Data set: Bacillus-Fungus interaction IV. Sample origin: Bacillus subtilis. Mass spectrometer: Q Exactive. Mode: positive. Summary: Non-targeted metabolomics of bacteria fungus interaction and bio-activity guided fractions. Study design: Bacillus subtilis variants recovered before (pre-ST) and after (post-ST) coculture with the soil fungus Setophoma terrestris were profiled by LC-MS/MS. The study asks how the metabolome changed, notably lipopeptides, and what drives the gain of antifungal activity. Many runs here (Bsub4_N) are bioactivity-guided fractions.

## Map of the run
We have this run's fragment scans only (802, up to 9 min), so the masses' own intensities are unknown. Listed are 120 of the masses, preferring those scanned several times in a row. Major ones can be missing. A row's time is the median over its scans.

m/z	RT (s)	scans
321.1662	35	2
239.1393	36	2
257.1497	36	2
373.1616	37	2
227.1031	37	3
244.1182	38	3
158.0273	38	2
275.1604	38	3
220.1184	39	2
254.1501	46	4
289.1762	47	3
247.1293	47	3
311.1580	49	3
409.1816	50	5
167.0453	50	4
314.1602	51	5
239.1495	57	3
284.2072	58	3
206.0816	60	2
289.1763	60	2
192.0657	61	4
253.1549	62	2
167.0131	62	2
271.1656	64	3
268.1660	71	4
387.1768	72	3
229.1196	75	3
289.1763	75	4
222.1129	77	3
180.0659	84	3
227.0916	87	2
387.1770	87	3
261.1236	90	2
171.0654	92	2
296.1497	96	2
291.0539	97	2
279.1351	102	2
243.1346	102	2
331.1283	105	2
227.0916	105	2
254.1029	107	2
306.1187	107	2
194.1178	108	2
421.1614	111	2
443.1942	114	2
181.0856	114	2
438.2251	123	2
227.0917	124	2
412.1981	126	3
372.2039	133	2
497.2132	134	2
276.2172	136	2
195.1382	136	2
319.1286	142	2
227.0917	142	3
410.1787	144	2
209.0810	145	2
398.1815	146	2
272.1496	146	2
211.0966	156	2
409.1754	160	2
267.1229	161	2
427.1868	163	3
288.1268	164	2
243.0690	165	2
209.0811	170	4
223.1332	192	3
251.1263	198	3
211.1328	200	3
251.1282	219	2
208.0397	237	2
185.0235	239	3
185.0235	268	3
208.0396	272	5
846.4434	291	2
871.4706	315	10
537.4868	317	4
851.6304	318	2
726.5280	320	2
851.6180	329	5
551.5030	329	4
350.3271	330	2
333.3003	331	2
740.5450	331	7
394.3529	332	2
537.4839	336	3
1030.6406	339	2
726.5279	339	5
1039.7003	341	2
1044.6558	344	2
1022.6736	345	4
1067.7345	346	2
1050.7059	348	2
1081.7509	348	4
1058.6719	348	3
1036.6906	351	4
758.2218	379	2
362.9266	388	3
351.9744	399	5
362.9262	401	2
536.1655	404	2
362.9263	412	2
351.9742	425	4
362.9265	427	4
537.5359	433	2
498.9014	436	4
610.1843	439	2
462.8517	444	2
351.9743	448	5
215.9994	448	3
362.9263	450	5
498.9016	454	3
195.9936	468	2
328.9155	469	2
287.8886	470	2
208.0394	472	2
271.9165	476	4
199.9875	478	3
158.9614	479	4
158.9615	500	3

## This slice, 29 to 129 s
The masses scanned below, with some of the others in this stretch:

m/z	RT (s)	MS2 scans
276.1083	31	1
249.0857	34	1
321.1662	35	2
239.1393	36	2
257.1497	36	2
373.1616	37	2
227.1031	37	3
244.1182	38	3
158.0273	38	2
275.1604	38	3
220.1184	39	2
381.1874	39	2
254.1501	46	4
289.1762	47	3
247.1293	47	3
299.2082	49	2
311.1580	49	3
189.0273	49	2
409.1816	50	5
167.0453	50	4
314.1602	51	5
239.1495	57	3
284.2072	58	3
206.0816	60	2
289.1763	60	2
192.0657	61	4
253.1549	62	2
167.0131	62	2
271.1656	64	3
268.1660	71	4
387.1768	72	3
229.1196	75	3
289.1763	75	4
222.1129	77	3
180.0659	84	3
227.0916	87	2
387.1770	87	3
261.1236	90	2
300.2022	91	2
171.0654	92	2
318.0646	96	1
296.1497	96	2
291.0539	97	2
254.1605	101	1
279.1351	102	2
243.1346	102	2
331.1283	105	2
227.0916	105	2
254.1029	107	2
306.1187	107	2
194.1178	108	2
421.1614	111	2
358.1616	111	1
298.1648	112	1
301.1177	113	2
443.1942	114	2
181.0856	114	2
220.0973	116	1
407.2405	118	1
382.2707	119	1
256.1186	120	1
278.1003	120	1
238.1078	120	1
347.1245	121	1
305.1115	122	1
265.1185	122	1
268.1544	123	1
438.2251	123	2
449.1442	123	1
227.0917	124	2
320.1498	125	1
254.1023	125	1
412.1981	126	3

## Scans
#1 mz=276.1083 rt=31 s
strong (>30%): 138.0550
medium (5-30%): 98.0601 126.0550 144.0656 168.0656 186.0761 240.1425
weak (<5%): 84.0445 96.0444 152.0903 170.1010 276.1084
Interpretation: [M+H-H2O]+ of C11H19NO8, probably N-Acetylmuramic Acid, CC(=O)NC1C(O)OC(CO)C(O)C1OC(C)C(=O)O. Class: Organooxygen compounds.
Assigned peaks:
84.0445: C4H6NO+
96.0444: C5H6NO+
98.0601: C5H8NO+
126.0550: C6H8NO2+
138.0550: C7H8NO2+
144.0656: C6H10NO3+
168.0656: C8H10NO3+
186.0761: C8H12NO4+ (C3H6O3 lost)
276.1084: C11H18NO7+ (precursor)
Candidates, with the chance of each:
N-Acetylmuramic Acid, CC(=O)NC1C(O)OC(CO)C(O)C1OC(C)C(=O)O as [M+H-H2O]+ (77%)
CC(O)=NC1C2OCC(O2)C(O)C1OC(C)C(=O)O as [M+H]+ (13%)
something else (10%)

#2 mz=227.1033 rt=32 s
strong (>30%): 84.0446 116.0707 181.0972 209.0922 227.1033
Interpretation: [M+H]+ of C10H14N2O4; a weak lead is PyroGlu-Pro, O=C1CCC(C(=O)N2CCCC2C(=O)O)N1 or something close to it. Class: Carboxylic acids and derivatives.
Assigned peaks:
84.0446: C4H6NO+
116.0707: C5H10NO2+
181.0972: C9H13N2O2+ (CH2O2 lost)
209.0922: C10H13N2O3+ (H2O lost)
227.1033: C10H15N2O4+ (precursor)

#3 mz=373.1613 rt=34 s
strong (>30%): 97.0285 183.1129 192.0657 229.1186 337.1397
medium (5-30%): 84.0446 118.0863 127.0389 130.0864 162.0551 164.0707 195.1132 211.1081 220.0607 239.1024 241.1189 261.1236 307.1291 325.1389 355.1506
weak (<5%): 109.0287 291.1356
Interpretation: Tentative composition C16H25N2O8+.
Assigned peaks:
84.0446: C4H6NO+
97.0285: C5H5O2+
109.0287: C6H5O2+
118.0863: C5H12NO2+
127.0389: C6H7O3+
130.0864: C6H12NO2+
162.0551: C9H8NO2+
164.0707: C9H10NO2+
183.1129: C9H15N2O2+
192.0657: C10H10NO3+
195.1132: C10H15N2O2+
211.1081: C10H15N2O3+
229.1186: C10H17N2O4+
239.1024: C11H15N2O4+
241.1189: C11H17N2O4+
261.1236: C14H17N2O3+
291.1356: C15H19N2O4+
307.1291: C15H19N2O5+
325.1389: C15H21N2O6+ (CH4O2 lost)
337.1397: C16H21N2O6+ (2 H2O lost)
355.1506: C16H23N2O7+ (H2O lost)

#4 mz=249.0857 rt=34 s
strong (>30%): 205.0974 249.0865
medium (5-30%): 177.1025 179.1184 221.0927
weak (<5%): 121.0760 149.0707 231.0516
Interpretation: Appears at about the same time as scan 2, and the two masses fit one molecule, C10H14N2O4, as [M+H]+ there and [M+Na]+ here. That would make the ion C10H14N2NaO4+.

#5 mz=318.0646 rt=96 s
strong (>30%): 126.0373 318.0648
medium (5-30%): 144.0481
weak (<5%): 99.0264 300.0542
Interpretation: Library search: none. Ranked ion formulas (unconfirmed): C12H16NO7S+ 0.79. Top candidate: [M+H]+ of C12H15NO7S. Assuming C12H16NO7S+: peaks explained: 144.0481 C6H10NOS+, 126.0373 C6H8NS+.

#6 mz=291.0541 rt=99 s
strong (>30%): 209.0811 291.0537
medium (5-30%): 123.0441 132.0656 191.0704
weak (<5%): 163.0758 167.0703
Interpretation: Tentative composition C11H15O7S+.
Assigned peaks:
123.0441: C7H7O2+
163.0758: C10H11O2+
191.0704: C11H11O3+
209.0811: C11H13O4+ (H2O3S lost)
291.0537: C11H15O7S+ (precursor)

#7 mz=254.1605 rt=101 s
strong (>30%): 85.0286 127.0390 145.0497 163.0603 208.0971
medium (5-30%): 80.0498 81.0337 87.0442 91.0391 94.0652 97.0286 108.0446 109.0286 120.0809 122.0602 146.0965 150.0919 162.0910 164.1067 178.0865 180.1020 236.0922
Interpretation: C10H24NO6+; most likely C10H20O6 as [M+NH4]+. No structure assigned. Much of the strong signal is not assigned to this ion.

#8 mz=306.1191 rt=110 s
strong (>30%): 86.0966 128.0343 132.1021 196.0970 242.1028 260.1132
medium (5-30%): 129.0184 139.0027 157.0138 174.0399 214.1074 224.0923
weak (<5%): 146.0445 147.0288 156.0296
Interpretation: Ion formula C12H20NO8+; adduct and structure open. Class: Carboxylic acids and derivatives.
Assigned peaks:
86.0966: C5H12N+
128.0343: C5H6NO3+
129.0184: C5H5O4+
132.1021: C6H14NO2+
156.0296: C6H6NO4+
157.0138: C6H5O5+
174.0399: C6H8NO5+
196.0970: C10H14NO3+
214.1074: C10H16NO4+ (C2H4O4 lost)
224.0923: C11H14NO4+
242.1028: C11H16NO5+ (CH2O2 + H2O lost)
260.1132: C11H18NO6+ (CH2O2 lost)

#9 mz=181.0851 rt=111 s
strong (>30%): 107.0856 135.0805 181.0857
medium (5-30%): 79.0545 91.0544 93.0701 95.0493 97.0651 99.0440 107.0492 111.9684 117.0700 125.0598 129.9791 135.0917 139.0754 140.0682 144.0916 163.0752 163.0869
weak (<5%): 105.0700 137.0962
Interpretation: Ion formula C10H13O3+; adduct and structure open.
Assigned peaks:
79.0545: C6H7+
91.0544: C7H7+ (C3H6O3 lost)
93.0701: C7H9+ (C3H4O3 lost)
95.0493: C6H7O+ (C4H6O2 lost)
97.0651: C6H9O+ (C4H4O2 lost)
99.0440: C5H7O2+ (C5H6O lost)
105.0700: C8H9+ (C2H4O3 lost)
107.0492: C7H7O+ (C3H6O2 lost)
107.0856: C8H11+ (C2H2O3 lost)
117.0700: C9H9+ (CH2O2 + H2O lost)
125.0598: C7H9O2+ (C3H4O lost)
135.0805: C9H11O+ (CH2O2 lost)
139.0754: C8H11O2+ (C2H2O lost)
163.0752: C10H11O2+ (H2O lost)
181.0857: C10H13O3+ (precursor)

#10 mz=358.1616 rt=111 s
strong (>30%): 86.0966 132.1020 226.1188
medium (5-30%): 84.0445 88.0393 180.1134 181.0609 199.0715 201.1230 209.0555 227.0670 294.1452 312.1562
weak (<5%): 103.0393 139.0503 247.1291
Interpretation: C15H24N3O7+; most likely C15H23N3O7 as [M+H]+. No structure assigned.
Assigned peaks:
84.0445: C4H6NO+
86.0966: C5H12N+
88.0393: C3H6NO2+
132.1020: C6H14NO2+
139.0503: C6H7N2O2+
180.1134: C9H14N3O+
181.0609: C8H9N2O3+
199.0715: C8H11N2O4+
201.1230: C9H17N2O3+
209.0555: C9H9N2O4+
226.1188: C10H16N3O3+
227.0670: C9H11N2O5+
294.1452: C14H20N3O4+ (CH2O2 + H2O lost)
312.1562: C14H22N3O5+ (CH2O2 lost)

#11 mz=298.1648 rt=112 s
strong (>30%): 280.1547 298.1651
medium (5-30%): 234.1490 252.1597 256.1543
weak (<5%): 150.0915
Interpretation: C15H24NO5+; most likely C15H23NO5 as [M+H]+. No structure assigned.
Assigned peaks:
150.0915: C9H12NO+
234.1490: C14H20NO2+ (CH2O2 + H2O lost)
252.1597: C14H22NO3+ (CH2O2 lost)
256.1543: C13H22NO4+ (C2H2O lost)
280.1547: C15H22NO4+ (H2O lost)
298.1651: C15H24NO5+ (precursor)

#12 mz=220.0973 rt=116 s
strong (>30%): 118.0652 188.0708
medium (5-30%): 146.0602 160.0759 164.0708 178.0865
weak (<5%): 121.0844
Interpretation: Ion formula C12H14NO3+; adduct and structure open.
Assigned peaks:
118.0652: C8H8N+
146.0602: C9H8NO+ (C3H6O2 lost)
160.0759: C10H10NO+ (C2H4O2 lost)
164.0708: C9H10NO2+ (C3H4O lost)
178.0865: C10H12NO2+ (C2H2O lost)
188.0708: C11H10NO2+ (CH4O lost)

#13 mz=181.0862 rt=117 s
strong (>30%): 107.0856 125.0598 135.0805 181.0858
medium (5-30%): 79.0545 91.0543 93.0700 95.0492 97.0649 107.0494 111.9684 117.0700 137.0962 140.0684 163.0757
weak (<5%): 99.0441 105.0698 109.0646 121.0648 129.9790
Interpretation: Ion formula C10H13O3+; adduct and structure open.
Assigned peaks:
79.0545: C6H7+
91.0543: C7H7+ (C3H6O3 lost)
93.0700: C7H9+ (C3H4O3 lost)
95.0492: C6H7O+ (C4H6O2 lost)
97.0649: C6H9O+ (C4H4O2 lost)
105.0698: C8H9+ (C2H4O3 lost)
107.0494: C7H7O+ (C3H6O2 lost)
107.0856: C8H11+ (C2H2O3 lost)
117.0700: C9H9+ (CH2O2 + H2O lost)
125.0598: C7H9O2+ (C3H4O lost)
135.0805: C9H11O+ (CH2O2 lost)
137.0962: C9H13O+ (CO2 lost)
163.0757: C10H11O2+ (H2O lost)
181.0858: C10H13O3+ (precursor)

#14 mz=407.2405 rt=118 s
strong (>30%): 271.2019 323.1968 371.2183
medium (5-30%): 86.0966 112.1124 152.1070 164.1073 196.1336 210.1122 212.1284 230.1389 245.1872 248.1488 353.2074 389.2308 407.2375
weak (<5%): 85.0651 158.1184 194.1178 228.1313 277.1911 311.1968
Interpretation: C18H35N2O8+; most likely C18H34N2O8 as [M+H]+. No structure assigned. Class: Carboxylic acids and derivatives.
Assigned peaks:
85.0651: C5H9O+
86.0966: C5H12N+
112.1124: C7H14N+
152.1070: C9H14NO+
164.1073: C10H14NO+
194.1178: C11H16NO2+
196.1336: C11H18NO2+
210.1122: C11H16NO3+
212.1284: C11H18NO3+
230.1389: C11H20NO4+
245.1872: C12H25N2O3+
248.1488: C11H22NO5+
271.2019: C14H27N2O3+
277.1911: C16H25N2O2+
311.1968: C16H27N2O4+
323.1968: C17H27N2O4+
353.2074: C18H29N2O5+ (3 H2O lost)
371.2183: C18H31N2O6+ (2 H2O lost)
389.2308: C18H33N2O7+ (H2O lost)
407.2375: C18H35N2O8+ (precursor)

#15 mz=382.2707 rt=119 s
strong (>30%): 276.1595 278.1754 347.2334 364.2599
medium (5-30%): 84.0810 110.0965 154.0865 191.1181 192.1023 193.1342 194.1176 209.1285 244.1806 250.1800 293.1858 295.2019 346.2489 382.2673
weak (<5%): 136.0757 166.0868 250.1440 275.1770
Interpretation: Tentative composition C20H36N3O4+.
Assigned peaks:
84.0810: C5H10N+
110.0965: C7H12N+
136.0757: C8H10NO+
154.0865: C8H12NO2+
166.0868: C9H12NO2+
191.1181: C11H15N2O+
192.1023: C11H14NO2+
193.1342: C11H17N2O+
194.1176: C11H16NO2+
209.1285: C11H17N2O2+
250.1440: C14H20NO3+
250.1800: C15H24NO2+
278.1754: C16H24NO3+
293.1858: C16H25N2O3+ (C4H11NO lost)
295.2019: C16H27N2O3+ (C4H9NO lost)
346.2489: C20H32N3O2+ (2 H2O lost)
347.2334: C20H31N2O3+ (H2O + NH3 lost)
364.2599: C20H34N3O3+ (H2O lost)
382.2673: C20H36N3O4+ (precursor)

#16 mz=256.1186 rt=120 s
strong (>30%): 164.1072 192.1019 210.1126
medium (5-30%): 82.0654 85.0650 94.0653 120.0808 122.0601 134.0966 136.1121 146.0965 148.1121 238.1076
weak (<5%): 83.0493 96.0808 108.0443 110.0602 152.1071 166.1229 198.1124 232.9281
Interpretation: C12H18NO5+; most likely C12H17NO5 as [M+H]+. No structure assigned.
Assigned peaks:
82.0654: C5H8N+
85.0650: C5H9O+
94.0653: C6H8N+
110.0602: C6H8NO+
120.0808: C8H10N+
122.0601: C7H8NO+
134.0966: C9H12N+
136.1121: C9H14N+
146.0965: C10H12N+
148.1121: C10H14N+
152.1071: C9H14NO+
164.1072: C10H14NO+ (C2H4O4 lost)
166.1229: C10H16NO+ (C2H2O4 lost)
192.1019: C11H14NO2+ (CH2O2 + H2O lost)
210.1126: C11H16NO3+ (CH2O2 lost)
238.1076: C12H16NO4+ (H2O lost)
Candidates for C12H17NO5 [M+H]+, with the chance of each:
O=Cc1ccc(CO)n1CCCCC(O)C(=O)O (in silico) (15%)
something else (85%)

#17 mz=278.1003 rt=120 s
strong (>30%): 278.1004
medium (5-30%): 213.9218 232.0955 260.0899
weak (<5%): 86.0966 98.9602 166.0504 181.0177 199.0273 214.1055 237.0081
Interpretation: Appears at about the same time as scan 16, and together they fit one molecule, C12H17NO5, as [M+H]+ there and [M+Na]+ here. That would make the ion C12H17NNaO5+.
Assigned peaks:
86.0966: C5H12N+
166.0504: C8H8NO3+
232.0955: C11H15NNaO3+ (CH2O2 lost)
260.0899: C12H15NNaO4+ (H2O lost)
278.1004: C12H17NNaO5+ (precursor)

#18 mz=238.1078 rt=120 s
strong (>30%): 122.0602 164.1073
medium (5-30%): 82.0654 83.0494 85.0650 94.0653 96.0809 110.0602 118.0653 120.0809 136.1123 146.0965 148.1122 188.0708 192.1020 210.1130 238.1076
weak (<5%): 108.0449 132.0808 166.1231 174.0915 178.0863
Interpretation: Appears at about the same time as scan 16, and together they fit one molecule, C12H17NO5, as [M+H]+ there and [M+H-H2O]+ here. That would make the ion C12H16NO4+.
Assigned peaks:
82.0654: C5H8N+
83.0494: C5H7O+
85.0650: C5H9O+
94.0653: C6H8N+
96.0809: C6H10N+
108.0449: C6H6NO+
110.0602: C6H8NO+
118.0653: C8H8N+
120.0809: C8H10N+
122.0602: C7H8NO+
132.0808: C9H10N+
136.1123: C9H14N+
146.0965: C10H12N+ (C2H4O4 lost)
148.1122: C10H14N+ (C2H2O4 lost)
164.1073: C10H14NO+ (C2H2O3 lost)
166.1231: C10H16NO+ (C2O3 lost)
174.0915: C11H12NO+ (CH2O2 + H2O lost)
178.0863: C10H12NO2+ (C2H4O2 lost)
188.0708: C11H10NO2+
192.1020: C11H14NO2+ (CH2O2 lost)
210.1130: C11H16NO3+ (CO lost)
238.1076: C12H16NO4+ (precursor)

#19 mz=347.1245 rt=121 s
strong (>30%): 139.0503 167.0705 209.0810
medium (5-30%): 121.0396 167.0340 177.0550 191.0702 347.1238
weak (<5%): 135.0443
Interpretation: C17H19N2O6+; most likely C17H18N2O6 as [M+H]+. No structure assigned.
Assigned peaks:
121.0396: C6H5N2O+
139.0503: C6H7N2O2+
167.0340: C8H7O4+
167.0705: C9H11O3+
177.0550: C10H9O3+
191.0702: C11H11O3+
209.0810: C11H13O4+
347.1238: C17H19N2O6+ (precursor)

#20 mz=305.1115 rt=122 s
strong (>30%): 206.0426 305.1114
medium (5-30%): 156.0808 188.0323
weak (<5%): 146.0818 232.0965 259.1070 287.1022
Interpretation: C13H18N2NaO5+; most likely C13H18N2O5 as [M+Na]+. No structure assigned. Class: Carboxylic acids and derivatives.
Assigned peaks:
146.0818: C6H12NO3+
156.0808: C11H10N+
188.0323: C8H7NNaO3+
206.0426: C8H9NNaO4+ (C5H9NO lost)
232.0965: C13H14NO3+
259.1070: C12H16N2NaO3+ (CH2O2 lost)
287.1022: C13H16N2NaO4+ (H2O lost)
305.1114: C13H18N2NaO5+ (precursor)
Candidates for C13H18N2O5 [M+Na]+, with the chance of each:
Cc1cc(O)cc(=O)n1CC(=O)NC(C(=O)O)C(C)C (18%)
something else (82%)

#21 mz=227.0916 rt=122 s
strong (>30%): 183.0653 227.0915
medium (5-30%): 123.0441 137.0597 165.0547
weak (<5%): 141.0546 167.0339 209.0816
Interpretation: Ion formula C11H15O5+; adduct and structure open.
Assigned peaks:
123.0441: C7H7O2+
137.0597: C8H9O2+ (C3H6O3 lost)
141.0546: C7H9O3+ (C4H6O2 lost)
165.0547: C9H9O3+ (C2H6O2 lost)
167.0339: C8H7O4+ (C3H8O lost)
183.0653: C9H11O4+ (C2H4O lost)
227.0915: C11H15O5+ (precursor)

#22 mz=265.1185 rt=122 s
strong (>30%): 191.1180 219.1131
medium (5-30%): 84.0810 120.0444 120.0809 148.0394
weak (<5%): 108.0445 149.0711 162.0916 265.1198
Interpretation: C13H17N2O4+; most likely C13H16N2O4 as [M+H]+. No structure assigned. Class: Carboxylic acids and derivatives.
Assigned peaks:
84.0810: C5H10N+
108.0445: C6H6NO+
120.0444: C7H6NO+
120.0809: C8H10N+
148.0394: C8H6NO2+
149.0711: C8H9N2O+
191.1180: C11H15N2O+ (C2H2O3 lost)
219.1131: C12H15N2O2+ (CH2O2 lost)
265.1198: C13H17N2O4+ (precursor)

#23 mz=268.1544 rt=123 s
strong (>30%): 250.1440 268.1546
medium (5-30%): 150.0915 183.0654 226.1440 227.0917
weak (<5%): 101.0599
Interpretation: Tentative composition C14H22NO4+.
Assigned peaks:
101.0599: C5H9O2+
150.0915: C9H12NO+
183.0654: C9H11O4+ (C5H11N lost)
226.1440: C12H20NO3+ (C2H2O lost)
250.1440: C14H20NO3+ (H2O lost)
268.1546: C14H22NO4+ (precursor)

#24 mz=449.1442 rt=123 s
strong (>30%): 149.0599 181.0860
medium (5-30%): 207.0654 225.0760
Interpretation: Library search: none. Ranked ion formulas (unconfirmed): C22H25O10+ 0.61. Assuming C22H25O10+: peaks explained: 225.0760 C11H13O5+, 207.0654 C11H11O4+, 181.0860 C10H13O3+, 149.0599 C9H9O2+.

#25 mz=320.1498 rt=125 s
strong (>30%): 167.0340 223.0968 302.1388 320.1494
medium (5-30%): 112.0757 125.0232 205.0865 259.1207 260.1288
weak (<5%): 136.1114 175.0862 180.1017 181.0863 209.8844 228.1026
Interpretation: C17H22NO5+; most likely C17H21NO5 as [M+H]+. No structure assigned.
Assigned peaks:
112.0757: C6H10NO+
125.0232: C6H5O3+
136.1114: C9H14N+
167.0340: C8H7O4+
180.1017: C10H14NO2+
181.0863: C10H13O3+
205.0865: C12H13O3+
223.0968: C12H15O4+ (C5H7NO lost)
228.1026: C14H14NO2+ (C3H8O3 lost)
259.1207: C15H17NO3+•
260.1288: C15H18NO3+ (C2H4O2 lost)
302.1388: C17H20NO4+ (H2O lost)
320.1494: C17H22NO5+ (precursor)

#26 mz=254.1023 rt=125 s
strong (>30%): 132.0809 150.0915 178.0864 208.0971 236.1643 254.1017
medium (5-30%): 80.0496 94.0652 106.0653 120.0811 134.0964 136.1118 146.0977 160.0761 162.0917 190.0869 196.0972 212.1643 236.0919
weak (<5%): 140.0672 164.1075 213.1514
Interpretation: C12H16NO5+; most likely C12H15NO5 as [M+H]+. No structure assigned.
Assigned peaks:
80.0496: C5H6N+
94.0652: C6H8N+
106.0653: C7H8N+
120.0811: C8H10N+
132.0809: C9H10N+
134.0964: C9H12N+
136.1118: C9H14N+
146.0977: C10H12N+
150.0915: C9H12NO+
160.0761: C10H10NO+ (C2H6O4 lost)
162.0917: C10H12NO+ (C2H4O4 lost)
164.1075: C10H14NO+ (C2H2O4 lost)
178.0864: C10H12NO2+ (C2H4O3 lost)
190.0869: C11H12NO2+ (CH2O2 + H2O lost)
196.0972: C10H14NO3+ (C2H2O2 lost)
208.0971: C11H14NO3+ (CH2O2 lost)
236.0919: C12H14NO4+ (H2O lost)
254.1017: C12H16NO5+ (precursor)
Candidates for C12H15NO5 [M+H]+, with the chance of each:
C=CC1C2=C(COC1OCC(=O)O)C(=O)NCC2 (in silico) (12%)
something else (88%)

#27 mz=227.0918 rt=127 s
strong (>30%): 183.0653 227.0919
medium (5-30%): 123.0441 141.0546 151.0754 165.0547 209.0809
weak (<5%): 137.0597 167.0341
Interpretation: Ion formula C11H15O5+; adduct and structure open.
Assigned peaks:
123.0441: C7H7O2+
137.0597: C8H9O2+ (C3H6O3 lost)
141.0546: C7H9O3+ (C4H6O2 lost)
151.0754: C9H11O2+ (C2H4O3 lost)
165.0547: C9H9O3+ (C2H6O2 lost)
167.0341: C8H7O4+ (C3H8O lost)
183.0653: C9H11O4+ (C2H4O lost)
209.0809: C11H13O4+ (H2O lost)
227.0919: C11H15O5+ (precursor)

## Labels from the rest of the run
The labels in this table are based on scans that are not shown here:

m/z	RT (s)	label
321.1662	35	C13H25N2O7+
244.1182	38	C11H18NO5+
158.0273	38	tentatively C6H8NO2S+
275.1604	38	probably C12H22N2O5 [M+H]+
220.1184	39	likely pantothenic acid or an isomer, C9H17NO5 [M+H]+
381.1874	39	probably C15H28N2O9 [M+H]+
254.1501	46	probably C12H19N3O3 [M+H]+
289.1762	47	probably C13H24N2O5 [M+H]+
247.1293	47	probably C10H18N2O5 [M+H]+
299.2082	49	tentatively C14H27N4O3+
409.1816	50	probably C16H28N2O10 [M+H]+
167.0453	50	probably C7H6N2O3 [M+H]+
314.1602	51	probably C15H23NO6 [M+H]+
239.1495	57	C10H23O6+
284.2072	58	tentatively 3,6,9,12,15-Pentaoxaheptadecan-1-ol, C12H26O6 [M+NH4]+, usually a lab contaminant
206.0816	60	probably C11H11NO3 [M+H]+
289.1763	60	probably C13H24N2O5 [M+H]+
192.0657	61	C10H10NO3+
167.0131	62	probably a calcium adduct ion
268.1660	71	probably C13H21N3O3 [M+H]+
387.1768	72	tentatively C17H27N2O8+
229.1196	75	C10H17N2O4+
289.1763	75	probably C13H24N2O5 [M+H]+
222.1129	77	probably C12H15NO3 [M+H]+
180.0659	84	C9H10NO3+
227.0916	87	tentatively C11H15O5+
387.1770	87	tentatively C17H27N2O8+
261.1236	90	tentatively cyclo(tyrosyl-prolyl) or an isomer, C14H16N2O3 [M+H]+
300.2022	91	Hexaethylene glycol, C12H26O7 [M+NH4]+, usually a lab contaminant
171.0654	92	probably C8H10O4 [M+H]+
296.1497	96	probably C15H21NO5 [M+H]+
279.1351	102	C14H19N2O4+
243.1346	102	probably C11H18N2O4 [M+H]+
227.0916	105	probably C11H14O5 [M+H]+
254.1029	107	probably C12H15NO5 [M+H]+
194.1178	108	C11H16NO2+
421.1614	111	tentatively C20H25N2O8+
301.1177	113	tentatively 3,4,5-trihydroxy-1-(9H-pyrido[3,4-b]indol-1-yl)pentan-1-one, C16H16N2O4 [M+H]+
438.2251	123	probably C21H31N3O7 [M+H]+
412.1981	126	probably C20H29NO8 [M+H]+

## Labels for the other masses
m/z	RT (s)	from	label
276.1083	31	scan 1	likely N-Acetylmuramic Acid, C11H19NO8 [M+H-H2O]+
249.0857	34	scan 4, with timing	probably [M+Na]+ of the molecule that gives 227.1031 (tentatively PyroGlu-Pro or an isomer)
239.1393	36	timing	probably [M+H-2H2O]+ of the molecule that gives 275.1604 (C12H22N2O5)
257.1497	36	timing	probably [M+H-H2O]+ of the molecule that gives 275.1604 (C12H22N2O5)
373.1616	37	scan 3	tentatively C16H25N2O8+
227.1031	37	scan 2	tentatively PyroGlu-Pro or an isomer, C10H14N2O4 [M+H]+
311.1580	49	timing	probably [M+Na]+ of the molecule that gives 289.1762 (C13H24N2O5)
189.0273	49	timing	probably [M+Na]+ of the molecule that gives 167.0453 (C7H6N2O3)
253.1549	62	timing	probably [M+H-2H2O]+ of the molecule that gives 289.1763 (C13H24N2O5)
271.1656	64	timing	probably [M+H-H2O]+ of the molecule that gives 289.1763 (C13H24N2O5)
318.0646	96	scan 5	not assigned
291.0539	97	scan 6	tentatively C11H15O7S+
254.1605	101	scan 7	probably C10H20O6 [M+NH4]+ (the spectrum may be mixed)
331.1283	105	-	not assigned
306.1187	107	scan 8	C12H20NO8+
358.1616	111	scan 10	probably C15H23N3O7 [M+H]+
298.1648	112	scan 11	probably C15H23NO5 [M+H]+
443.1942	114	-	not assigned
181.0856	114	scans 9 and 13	C10H13O3+
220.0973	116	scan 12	C12H14NO3+
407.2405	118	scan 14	probably C18H34N2O8 [M+H]+
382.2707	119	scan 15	tentatively C20H36N3O4+
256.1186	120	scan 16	probably C12H17NO5 [M+H]+
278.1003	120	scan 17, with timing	probably [M+Na]+ of the molecule that gives 256.1186 (C12H17NO5)
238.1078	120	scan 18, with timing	probably [M+H-H2O]+ of the molecule that gives 256.1186 (C12H17NO5)
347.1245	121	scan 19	probably C17H18N2O6 [M+H]+
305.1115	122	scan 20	probably C13H18N2O5 [M+Na]+
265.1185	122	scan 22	probably C13H16N2O4 [M+H]+
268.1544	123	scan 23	tentatively C14H22NO4+
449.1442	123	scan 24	not assigned
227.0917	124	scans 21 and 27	C11H15O5+
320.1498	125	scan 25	probably C17H21NO5 [M+H]+
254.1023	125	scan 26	probably C12H15NO5 [M+H]+

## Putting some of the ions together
- At 37 s, 2 masses probably come from one molecule, tentatively PyroGlu-Pro or an isomer (C10H14N2O4): 227.1031 [M+H]+ and 249.0857 [M+Na]+.
- At 38 s, 3 masses probably come from one molecule, C12H22N2O5: 275.1604 [M+H]+, 257.1497 [M+H-H2O]+ and 239.1393 [M+H-2H2O]+.
- At 47 s, 2 masses probably come from one molecule, C13H24N2O5: 289.1762 [M+H]+ and 311.1580 [M+Na]+.
- At 50 s, 2 masses probably come from one molecule, C7H6N2O3: 167.0453 [M+H]+ and 189.0273 [M+Na]+.
- At 60 s, 3 masses probably come from one molecule, C13H24N2O5: 289.1763 [M+H]+, 271.1656 [M+H-H2O]+ and 253.1549 [M+H-2H2O]+.
- At 120 s, 3 masses probably come from one molecule, C12H17NO5: 256.1186 [M+H]+, 278.1003 [M+Na]+ and 238.1078 [M+H-H2O]+.